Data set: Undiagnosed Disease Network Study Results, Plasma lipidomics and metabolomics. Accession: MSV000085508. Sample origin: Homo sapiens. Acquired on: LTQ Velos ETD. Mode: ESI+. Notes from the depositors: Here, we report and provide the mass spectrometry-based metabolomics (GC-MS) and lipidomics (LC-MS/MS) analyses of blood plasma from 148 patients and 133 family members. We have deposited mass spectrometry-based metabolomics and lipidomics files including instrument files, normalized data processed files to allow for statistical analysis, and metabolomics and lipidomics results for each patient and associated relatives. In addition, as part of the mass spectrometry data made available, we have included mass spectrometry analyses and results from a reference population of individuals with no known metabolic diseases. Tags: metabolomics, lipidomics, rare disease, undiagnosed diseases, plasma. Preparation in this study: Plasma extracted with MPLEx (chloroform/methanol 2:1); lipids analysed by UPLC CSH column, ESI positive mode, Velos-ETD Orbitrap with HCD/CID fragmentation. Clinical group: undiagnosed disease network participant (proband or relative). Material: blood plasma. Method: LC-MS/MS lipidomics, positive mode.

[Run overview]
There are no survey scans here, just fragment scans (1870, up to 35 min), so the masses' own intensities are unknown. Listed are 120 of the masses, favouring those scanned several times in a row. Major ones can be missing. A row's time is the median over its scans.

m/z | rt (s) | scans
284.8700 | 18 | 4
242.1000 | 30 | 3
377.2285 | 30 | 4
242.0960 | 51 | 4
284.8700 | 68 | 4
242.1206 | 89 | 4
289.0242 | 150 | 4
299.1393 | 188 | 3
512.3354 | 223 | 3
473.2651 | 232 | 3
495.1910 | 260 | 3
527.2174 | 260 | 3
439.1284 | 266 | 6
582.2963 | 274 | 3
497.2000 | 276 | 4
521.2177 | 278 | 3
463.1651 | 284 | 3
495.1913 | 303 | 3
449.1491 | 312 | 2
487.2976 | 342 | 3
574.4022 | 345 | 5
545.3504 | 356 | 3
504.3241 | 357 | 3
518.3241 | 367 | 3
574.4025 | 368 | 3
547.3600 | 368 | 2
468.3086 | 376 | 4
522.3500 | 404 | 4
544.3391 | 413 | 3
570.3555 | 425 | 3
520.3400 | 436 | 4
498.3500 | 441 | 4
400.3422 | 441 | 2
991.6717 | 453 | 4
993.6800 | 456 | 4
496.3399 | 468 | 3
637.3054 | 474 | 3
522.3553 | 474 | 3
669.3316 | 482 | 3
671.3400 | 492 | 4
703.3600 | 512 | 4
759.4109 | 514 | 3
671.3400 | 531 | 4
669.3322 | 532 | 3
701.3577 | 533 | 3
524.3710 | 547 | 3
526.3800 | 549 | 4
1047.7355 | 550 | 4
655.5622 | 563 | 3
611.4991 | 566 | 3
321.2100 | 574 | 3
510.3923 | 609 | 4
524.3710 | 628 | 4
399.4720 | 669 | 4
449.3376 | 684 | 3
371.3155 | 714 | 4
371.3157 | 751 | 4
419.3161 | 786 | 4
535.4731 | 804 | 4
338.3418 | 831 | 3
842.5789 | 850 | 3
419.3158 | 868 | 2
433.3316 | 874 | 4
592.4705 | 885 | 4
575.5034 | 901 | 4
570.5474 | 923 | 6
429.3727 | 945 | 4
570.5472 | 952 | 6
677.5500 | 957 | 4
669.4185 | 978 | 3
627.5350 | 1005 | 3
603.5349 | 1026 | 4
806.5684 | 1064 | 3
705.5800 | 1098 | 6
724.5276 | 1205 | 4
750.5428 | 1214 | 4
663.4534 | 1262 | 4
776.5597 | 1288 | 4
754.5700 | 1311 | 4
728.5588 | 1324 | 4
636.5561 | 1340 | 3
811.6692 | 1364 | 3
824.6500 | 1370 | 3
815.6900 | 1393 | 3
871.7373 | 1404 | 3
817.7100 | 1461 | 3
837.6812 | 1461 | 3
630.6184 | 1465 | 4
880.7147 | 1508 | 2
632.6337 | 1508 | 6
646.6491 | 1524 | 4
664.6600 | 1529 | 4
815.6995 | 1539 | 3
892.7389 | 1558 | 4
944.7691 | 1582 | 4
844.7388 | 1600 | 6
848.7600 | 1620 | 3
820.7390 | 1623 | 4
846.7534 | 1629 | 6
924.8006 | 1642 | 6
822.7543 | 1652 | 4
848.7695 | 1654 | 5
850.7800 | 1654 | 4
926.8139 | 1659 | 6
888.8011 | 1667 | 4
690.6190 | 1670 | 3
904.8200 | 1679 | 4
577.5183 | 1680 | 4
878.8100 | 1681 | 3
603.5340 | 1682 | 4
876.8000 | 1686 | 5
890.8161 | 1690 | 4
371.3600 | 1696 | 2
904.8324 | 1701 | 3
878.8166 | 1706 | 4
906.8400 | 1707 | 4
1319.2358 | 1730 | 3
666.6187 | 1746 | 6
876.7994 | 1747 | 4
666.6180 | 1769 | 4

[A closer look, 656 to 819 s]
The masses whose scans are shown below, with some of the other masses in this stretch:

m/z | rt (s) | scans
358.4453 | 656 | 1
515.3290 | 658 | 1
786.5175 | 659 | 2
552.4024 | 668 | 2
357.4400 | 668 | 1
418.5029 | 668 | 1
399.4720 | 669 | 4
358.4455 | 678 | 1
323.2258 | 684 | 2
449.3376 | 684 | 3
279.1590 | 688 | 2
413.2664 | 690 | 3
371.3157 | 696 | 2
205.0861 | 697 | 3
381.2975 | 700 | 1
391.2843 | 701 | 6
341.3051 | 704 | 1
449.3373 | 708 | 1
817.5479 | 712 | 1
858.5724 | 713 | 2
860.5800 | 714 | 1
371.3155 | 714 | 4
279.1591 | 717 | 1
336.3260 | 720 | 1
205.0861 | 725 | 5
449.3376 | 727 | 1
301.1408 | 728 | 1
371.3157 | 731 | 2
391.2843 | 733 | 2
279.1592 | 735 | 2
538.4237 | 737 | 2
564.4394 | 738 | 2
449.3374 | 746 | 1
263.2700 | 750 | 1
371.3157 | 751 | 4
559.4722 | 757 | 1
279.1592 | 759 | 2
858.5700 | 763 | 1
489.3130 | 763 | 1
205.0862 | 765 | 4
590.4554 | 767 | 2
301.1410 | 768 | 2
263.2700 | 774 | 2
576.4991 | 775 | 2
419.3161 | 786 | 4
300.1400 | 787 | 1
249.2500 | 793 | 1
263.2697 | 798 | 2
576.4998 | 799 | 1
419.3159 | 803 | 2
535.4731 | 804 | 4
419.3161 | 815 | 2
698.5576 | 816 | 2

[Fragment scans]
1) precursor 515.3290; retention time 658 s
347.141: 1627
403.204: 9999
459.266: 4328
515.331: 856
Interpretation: Likely formula C31H47O4P ([M+H]+, ion C31H48O4P+).
Peaks:
- 347.141 C19H24O4P+
- 403.204 C23H32O4P+
- 459.266 C27H40O4P+ (loss of C4H8)
- 515.331 precursor

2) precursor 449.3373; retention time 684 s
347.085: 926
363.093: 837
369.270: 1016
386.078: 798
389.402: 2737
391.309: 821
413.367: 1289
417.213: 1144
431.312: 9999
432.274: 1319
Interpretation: Tentative composition C26H45N2O4+. A better scan would help confirm this. Some main peaks are unassigned, so the spectrum may be mixed.

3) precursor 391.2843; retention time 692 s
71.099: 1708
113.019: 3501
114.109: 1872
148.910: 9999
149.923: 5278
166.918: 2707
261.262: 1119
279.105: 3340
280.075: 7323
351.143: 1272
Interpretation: Tentative composition C24H39O4+. A better scan would help confirm this. Some main peaks are unassigned, so the spectrum may be mixed.

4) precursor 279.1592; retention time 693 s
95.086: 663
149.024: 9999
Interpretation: [M+H]+ of C16H22O4; a weak lead is Dibutyl phthalate, CCCCOC(=O)c1ccccc1C(=O)OCCCC or something close to it. Likely class: Benzene and substituted derivatives.
Peaks:
- 95.086 C7H11+
- 149.024 C8H5O3+

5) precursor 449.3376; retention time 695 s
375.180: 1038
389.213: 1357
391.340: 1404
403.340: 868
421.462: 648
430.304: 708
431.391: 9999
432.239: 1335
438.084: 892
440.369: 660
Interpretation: Tentative composition C26H45N2O4+. A better scan would help confirm this. Some main peaks are unassigned, so the spectrum may be mixed.

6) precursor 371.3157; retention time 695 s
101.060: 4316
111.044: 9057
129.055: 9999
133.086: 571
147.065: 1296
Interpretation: Tentatively Di(2-ethylhexyl) adipate, CCCCC(CC)COC(=O)CCCCC(=O)OCC(CC)CCCC (C22H42O4, [M+H]+). Likely class: Fatty Acyls.
Peaks:
- 101.060 C5H9O2+
- 111.044 C6H7O2+
- 129.055 C6H9O3+
- 147.065 C6H11O4+
Candidates for C22H42O4 [M+H]+, with the chance of each:
- 67% Di(2-ethylhexyl) adipate, CCCCC(CC)COC(=O)CCCCC(=O)OCC(CC)CCCC
- 11% Dioctyl adipate, CCCCCCCCOC(=O)CCCCC(=O)OCCCCCCCC
- 22% not listed

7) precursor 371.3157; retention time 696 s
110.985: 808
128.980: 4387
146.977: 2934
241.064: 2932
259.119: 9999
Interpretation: Composition C22H43O4+; not identified further. A better scan would help confirm this. Some main peaks are unassigned, so the spectrum may be mixed.

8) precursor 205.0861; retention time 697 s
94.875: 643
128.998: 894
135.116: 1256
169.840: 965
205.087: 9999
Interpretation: Tentative composition C12H13O3+. A better scan would help confirm this.

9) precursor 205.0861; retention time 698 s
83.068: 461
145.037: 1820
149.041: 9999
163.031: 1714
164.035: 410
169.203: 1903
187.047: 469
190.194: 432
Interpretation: Tentative composition C12H13O3+. A better scan would help confirm this. Some main peaks are unassigned, so the spectrum may be mixed.

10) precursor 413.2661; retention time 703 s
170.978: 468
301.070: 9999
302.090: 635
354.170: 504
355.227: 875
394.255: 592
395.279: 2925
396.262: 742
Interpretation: Tentative composition C24H38NaO4+. A better scan would help confirm this. Some main peaks are unassigned, so the spectrum may be mixed.

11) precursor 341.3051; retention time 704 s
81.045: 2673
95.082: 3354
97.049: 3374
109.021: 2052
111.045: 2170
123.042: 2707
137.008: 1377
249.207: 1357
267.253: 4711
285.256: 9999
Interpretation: Tentative composition C21H41O3+. A better scan would help confirm this. Some main peaks are unassigned, so the spectrum may be mixed.

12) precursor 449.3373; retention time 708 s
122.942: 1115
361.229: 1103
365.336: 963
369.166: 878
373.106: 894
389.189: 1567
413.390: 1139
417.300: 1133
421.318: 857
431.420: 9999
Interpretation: Tentative composition C26H45N2O4+. A better scan would help confirm this. Some main peaks are unassigned, so the spectrum may be mixed.

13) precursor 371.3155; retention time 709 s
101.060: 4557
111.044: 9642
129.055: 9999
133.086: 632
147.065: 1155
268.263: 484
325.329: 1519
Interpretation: Tentatively Di(2-ethylhexyl) adipate, CCCCC(CC)COC(=O)CCCCC(=O)OCC(CC)CCCC (C22H42O4, [M+H]+). Likely class: Fatty Acyls.
Peaks:
- 101.060 C5H9O2+
- 111.044 C6H7O2+
- 129.055 C6H9O3+
- 147.065 C6H11O4+
Candidates for C22H42O4 [M+H]+, with the chance of each:
- 66% Di(2-ethylhexyl) adipate, CCCCC(CC)COC(=O)CCCCC(=O)OCC(CC)CCCC
- 11% Dioctyl adipate, CCCCCCCCOC(=O)CCCCC(=O)OCCCCCCCC
- 23% not listed

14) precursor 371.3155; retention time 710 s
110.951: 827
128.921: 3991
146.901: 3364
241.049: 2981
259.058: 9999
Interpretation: Composition C22H43O4+; not identified further. A better scan would help confirm this. Some main peaks are unassigned, so the spectrum may be mixed.

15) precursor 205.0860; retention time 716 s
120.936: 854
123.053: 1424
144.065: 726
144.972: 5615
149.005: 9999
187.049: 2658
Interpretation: Tentative composition C12H13O3+. A better scan would help confirm this. Some main peaks are unassigned, so the spectrum may be mixed.

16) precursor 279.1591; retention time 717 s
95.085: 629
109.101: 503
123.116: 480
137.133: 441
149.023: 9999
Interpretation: [M+H]+ of C16H22O4; a weak lead is Dibutyl phthalate, CCCCOC(=O)c1ccccc1C(=O)OCCCC or something close to it. Likely class: Benzene and substituted derivatives.
Peaks:
- 95.085 C7H11+
- 109.101 C8H13+
- 123.116 C9H15+
- 137.133 C10H17+
- 149.023 C8H5O3+

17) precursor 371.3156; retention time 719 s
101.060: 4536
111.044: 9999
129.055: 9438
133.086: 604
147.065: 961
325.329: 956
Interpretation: Tentatively Di(2-ethylhexyl) adipate, CCCCC(CC)COC(=O)CCCCC(=O)OCC(CC)CCCC (C22H42O4, [M+H]+). Likely class: Fatty Acyls.
Peaks:
- 101.060 C5H9O2+
- 111.044 C6H7O2+
- 129.055 C6H9O3+
- 147.065 C6H11O4+
Candidates for C22H42O4 [M+H]+, with the chance of each:
- 67% Di(2-ethylhexyl) adipate, CCCCC(CC)COC(=O)CCCCC(=O)OCC(CC)CCCC
- 11% Dioctyl adipate, CCCCCCCCOC(=O)CCCCC(=O)OCCCCCCCC
- 22% not listed

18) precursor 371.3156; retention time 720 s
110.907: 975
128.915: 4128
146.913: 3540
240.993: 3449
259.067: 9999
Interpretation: Composition C22H43O4+; not identified further. A better scan would help confirm this. Some main peaks are unassigned, so the spectrum may be mixed.

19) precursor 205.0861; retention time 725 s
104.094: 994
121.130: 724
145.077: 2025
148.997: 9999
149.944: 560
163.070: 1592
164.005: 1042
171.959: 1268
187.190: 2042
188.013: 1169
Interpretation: Tentative composition C12H13O3+. A better scan would help confirm this. Some main peaks are unassigned, so the spectrum may be mixed.

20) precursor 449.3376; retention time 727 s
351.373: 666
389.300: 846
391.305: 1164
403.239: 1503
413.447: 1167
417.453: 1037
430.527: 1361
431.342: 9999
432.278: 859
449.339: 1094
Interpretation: Tentative composition C26H45N2O4+. A better scan would help confirm this. Some main peaks are unassigned, so the spectrum may be mixed.

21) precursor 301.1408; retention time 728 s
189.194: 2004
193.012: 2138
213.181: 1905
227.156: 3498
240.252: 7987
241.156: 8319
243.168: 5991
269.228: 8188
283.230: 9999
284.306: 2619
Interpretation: Tentative composition C16H22NaO4+. Some main peaks are unassigned, so the spectrum may be mixed.

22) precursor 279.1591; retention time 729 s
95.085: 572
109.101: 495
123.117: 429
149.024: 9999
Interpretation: [M+H]+ of C16H22O4; a weak lead is Dibutyl phthalate, CCCCOC(=O)c1ccccc1C(=O)OCCCC or something close to it. Likely class: Benzene and substituted derivatives.
Peaks:
- 95.085 C7H11+
- 109.101 C8H13+
- 123.117 C9H15+
- 149.024 C8H5O3+

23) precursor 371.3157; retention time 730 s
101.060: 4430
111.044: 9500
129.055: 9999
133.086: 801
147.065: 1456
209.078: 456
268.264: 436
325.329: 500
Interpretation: Tentatively Di(2-ethylhexyl) adipate, CCCCC(CC)COC(=O)CCCCC(=O)OCC(CC)CCCC (C22H42O4, [M+H]+). Likely class: Fatty Acyls.
Peaks:
- 101.060 C5H9O2+
- 111.044 C6H7O2+
- 129.055 C6H9O3+
- 147.065 C6H11O4+
Candidates for C22H42O4 [M+H]+, with the chance of each:
- 66% Di(2-ethylhexyl) adipate, CCCCC(CC)COC(=O)CCCCC(=O)OCC(CC)CCCC
- 11% Dioctyl adipate, CCCCCCCCOC(=O)CCCCC(=O)OCCCCCCCC
- 23% not listed

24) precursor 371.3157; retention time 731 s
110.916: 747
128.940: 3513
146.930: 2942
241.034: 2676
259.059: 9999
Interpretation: Composition C22H43O4+; not identified further. A better scan would help confirm this. Some main peaks are unassigned, so the spectrum may be mixed.

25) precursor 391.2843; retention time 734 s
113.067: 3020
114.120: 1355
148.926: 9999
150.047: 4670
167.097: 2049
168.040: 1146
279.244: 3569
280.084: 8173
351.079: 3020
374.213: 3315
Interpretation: Tentative composition C24H39O4+. A better scan would help confirm this. Some main peaks are unassigned, so the spectrum may be mixed.

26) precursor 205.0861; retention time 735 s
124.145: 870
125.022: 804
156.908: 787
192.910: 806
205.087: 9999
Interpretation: Tentative composition C12H13O3+. A better scan would help confirm this.

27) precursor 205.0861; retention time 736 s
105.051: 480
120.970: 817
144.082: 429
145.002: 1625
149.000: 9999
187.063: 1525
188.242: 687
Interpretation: Tentative composition C12H13O3+. A better scan would help confirm this. Some main peaks are unassigned, so the spectrum may be mixed.

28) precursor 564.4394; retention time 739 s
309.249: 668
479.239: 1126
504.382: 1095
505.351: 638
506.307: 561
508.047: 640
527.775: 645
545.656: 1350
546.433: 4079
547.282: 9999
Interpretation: Composition C30H63NO6P+; not identified further. A better scan would help confirm this. Some main peaks are unassigned, so the spectrum may be mixed.

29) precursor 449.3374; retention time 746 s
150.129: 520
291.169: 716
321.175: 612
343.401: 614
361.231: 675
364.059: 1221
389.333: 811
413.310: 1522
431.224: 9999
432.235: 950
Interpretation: Composition C26H45N2O4+; not identified further. A better scan would help confirm this. Some main peaks are unassigned, so the spectrum may be mixed.

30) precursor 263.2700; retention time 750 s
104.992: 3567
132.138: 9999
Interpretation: Tentative composition C14H35N2O2+. A better scan would help confirm this.
Peaks:
- 132.138 C7H18NO+

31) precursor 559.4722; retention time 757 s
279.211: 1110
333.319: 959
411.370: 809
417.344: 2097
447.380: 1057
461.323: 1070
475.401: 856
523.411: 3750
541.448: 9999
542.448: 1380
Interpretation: Tentative composition C36H63O4+. A better scan would help confirm this. Some main peaks are unassigned, so the spectrum may be mixed.

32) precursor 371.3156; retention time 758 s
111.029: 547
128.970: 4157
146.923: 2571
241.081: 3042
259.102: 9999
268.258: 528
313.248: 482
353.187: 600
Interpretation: Composition C22H43O4+; not identified further. A better scan would help confirm this. Some main peaks are unassigned, so the spectrum may be mixed.

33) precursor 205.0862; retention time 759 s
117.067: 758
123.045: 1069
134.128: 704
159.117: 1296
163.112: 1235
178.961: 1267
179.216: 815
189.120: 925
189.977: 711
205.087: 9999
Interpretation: Tentative composition C12H13O3+. A better scan would help confirm this.

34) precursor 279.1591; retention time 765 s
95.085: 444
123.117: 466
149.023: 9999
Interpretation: [M+H]+ of C16H22O4; a weak lead is Dibutyl phthalate, CCCCOC(=O)c1ccccc1C(=O)OCCCC or something close to it. Likely class: Benzene and substituted derivatives.
Peaks:
- 95.085 C7H11+
- 123.117 C9H15+
- 149.023 C8H5O3+

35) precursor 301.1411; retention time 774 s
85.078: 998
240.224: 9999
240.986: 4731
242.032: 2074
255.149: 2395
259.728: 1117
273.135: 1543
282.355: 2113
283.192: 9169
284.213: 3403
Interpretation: Tentative composition C16H22NaO4+. A better scan would help confirm this. Some main peaks are unassigned, so the spectrum may be mixed.

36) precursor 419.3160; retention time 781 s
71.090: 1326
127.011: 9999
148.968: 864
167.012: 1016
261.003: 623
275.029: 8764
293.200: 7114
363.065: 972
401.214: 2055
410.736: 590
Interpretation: Tentative composition C26H43O4+. A better scan would help confirm this. Some main peaks are unassigned, so the spectrum may be mixed.

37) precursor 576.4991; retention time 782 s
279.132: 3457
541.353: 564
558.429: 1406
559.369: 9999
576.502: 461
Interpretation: Tentative composition C36H66NO4+. A better scan would help confirm this. Some main peaks are unassigned, so the spectrum may be mixed.

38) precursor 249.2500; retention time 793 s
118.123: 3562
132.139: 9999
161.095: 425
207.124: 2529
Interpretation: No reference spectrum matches. No confident formula.

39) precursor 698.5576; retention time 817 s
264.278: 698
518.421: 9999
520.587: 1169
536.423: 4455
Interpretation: Composition C40H76NO8+; not identified further. A better scan would help confirm this.

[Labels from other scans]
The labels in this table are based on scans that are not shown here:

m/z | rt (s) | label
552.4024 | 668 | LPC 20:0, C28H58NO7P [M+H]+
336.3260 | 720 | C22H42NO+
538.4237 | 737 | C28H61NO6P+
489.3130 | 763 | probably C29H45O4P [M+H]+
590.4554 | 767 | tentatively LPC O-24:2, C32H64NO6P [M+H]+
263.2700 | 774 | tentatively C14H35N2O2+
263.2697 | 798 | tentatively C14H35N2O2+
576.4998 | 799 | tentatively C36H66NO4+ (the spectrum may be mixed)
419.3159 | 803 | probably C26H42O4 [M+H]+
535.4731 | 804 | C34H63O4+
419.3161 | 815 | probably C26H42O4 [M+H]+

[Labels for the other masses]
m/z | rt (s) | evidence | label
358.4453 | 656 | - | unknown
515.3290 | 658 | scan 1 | probably C31H47O4P [M+H]+
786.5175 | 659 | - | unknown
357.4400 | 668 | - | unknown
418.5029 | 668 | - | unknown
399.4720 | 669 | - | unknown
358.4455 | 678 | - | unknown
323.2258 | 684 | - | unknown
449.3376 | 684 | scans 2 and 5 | tentatively C26H45N2O4+ (the spectrum may be mixed)
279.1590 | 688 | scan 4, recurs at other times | tentatively Dibutyl phthalate or an isomer, C16H22O4 [M+H]+, usually a lab contaminant (perhaps background, or a peak's tail)
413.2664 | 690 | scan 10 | tentatively C24H38NaO4+ (the spectrum may be mixed)
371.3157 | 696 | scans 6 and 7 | tentatively Di(2-ethylhexyl) adipate, C22H42O4 [M+H]+, usually a lab contaminant
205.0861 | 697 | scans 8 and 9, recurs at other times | tentatively C12H13O3+ (perhaps background, or a peak's tail)
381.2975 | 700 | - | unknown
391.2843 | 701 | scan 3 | tentatively C24H39O4+ (the spectrum may be mixed)
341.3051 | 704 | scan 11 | tentatively C21H41O3+ (the spectrum may be mixed)
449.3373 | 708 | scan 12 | tentatively C26H45N2O4+ (the spectrum may be mixed)
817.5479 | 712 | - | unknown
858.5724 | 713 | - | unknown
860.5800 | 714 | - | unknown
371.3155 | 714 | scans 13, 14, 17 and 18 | tentatively Di(2-ethylhexyl) adipate, C22H42O4 [M+H]+, usually a lab contaminant
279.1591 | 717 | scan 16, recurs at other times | tentatively Dibutyl phthalate or an isomer, C16H22O4 [M+H]+, usually a lab contaminant (perhaps background, or a peak's tail)
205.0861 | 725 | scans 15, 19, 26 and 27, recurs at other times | tentatively C12H13O3+ (the spectrum may be mixed) (perhaps background, or a peak's tail)
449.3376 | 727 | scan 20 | tentatively C26H45N2O4+ (the spectrum may be mixed)
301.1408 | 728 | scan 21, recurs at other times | tentatively C16H22NaO4+ (the spectrum may be mixed) (perhaps background, or a peak's tail)
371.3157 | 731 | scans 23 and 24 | tentatively Di(2-ethylhexyl) adipate, C22H42O4 [M+H]+, usually a lab contaminant
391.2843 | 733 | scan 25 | tentatively C24H39O4+ (the spectrum may be mixed)
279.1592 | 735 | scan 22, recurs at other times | tentatively Dibutyl phthalate or an isomer, C16H22O4 [M+H]+, usually a lab contaminant (perhaps background, or a peak's tail)
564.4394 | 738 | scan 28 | probably C30H63NO6P+ (the spectrum may be mixed)
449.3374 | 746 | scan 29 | probably C26H45N2O4+ (the spectrum may be mixed)
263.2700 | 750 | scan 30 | tentatively C14H35N2O2+
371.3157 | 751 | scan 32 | probably C22H43O4+ (the spectrum may be mixed)
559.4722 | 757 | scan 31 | tentatively C36H63O4+ (the spectrum may be mixed)
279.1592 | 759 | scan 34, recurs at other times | tentatively Dibutyl phthalate or an isomer, C16H22O4 [M+H]+, usually a lab contaminant (perhaps background, or a peak's tail)
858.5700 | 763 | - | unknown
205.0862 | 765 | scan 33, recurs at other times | tentatively C12H13O3+ (perhaps background, or a peak's tail)
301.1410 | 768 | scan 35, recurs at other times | tentatively C16H22NaO4+ (the spectrum may be mixed) (perhaps background, or a peak's tail)
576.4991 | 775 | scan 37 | tentatively C36H66NO4+ (the spectrum may be mixed)
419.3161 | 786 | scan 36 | tentatively C26H43O4+ (the spectrum may be mixed)
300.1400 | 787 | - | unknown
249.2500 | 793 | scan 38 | unknown
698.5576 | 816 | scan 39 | probably C40H76NO8+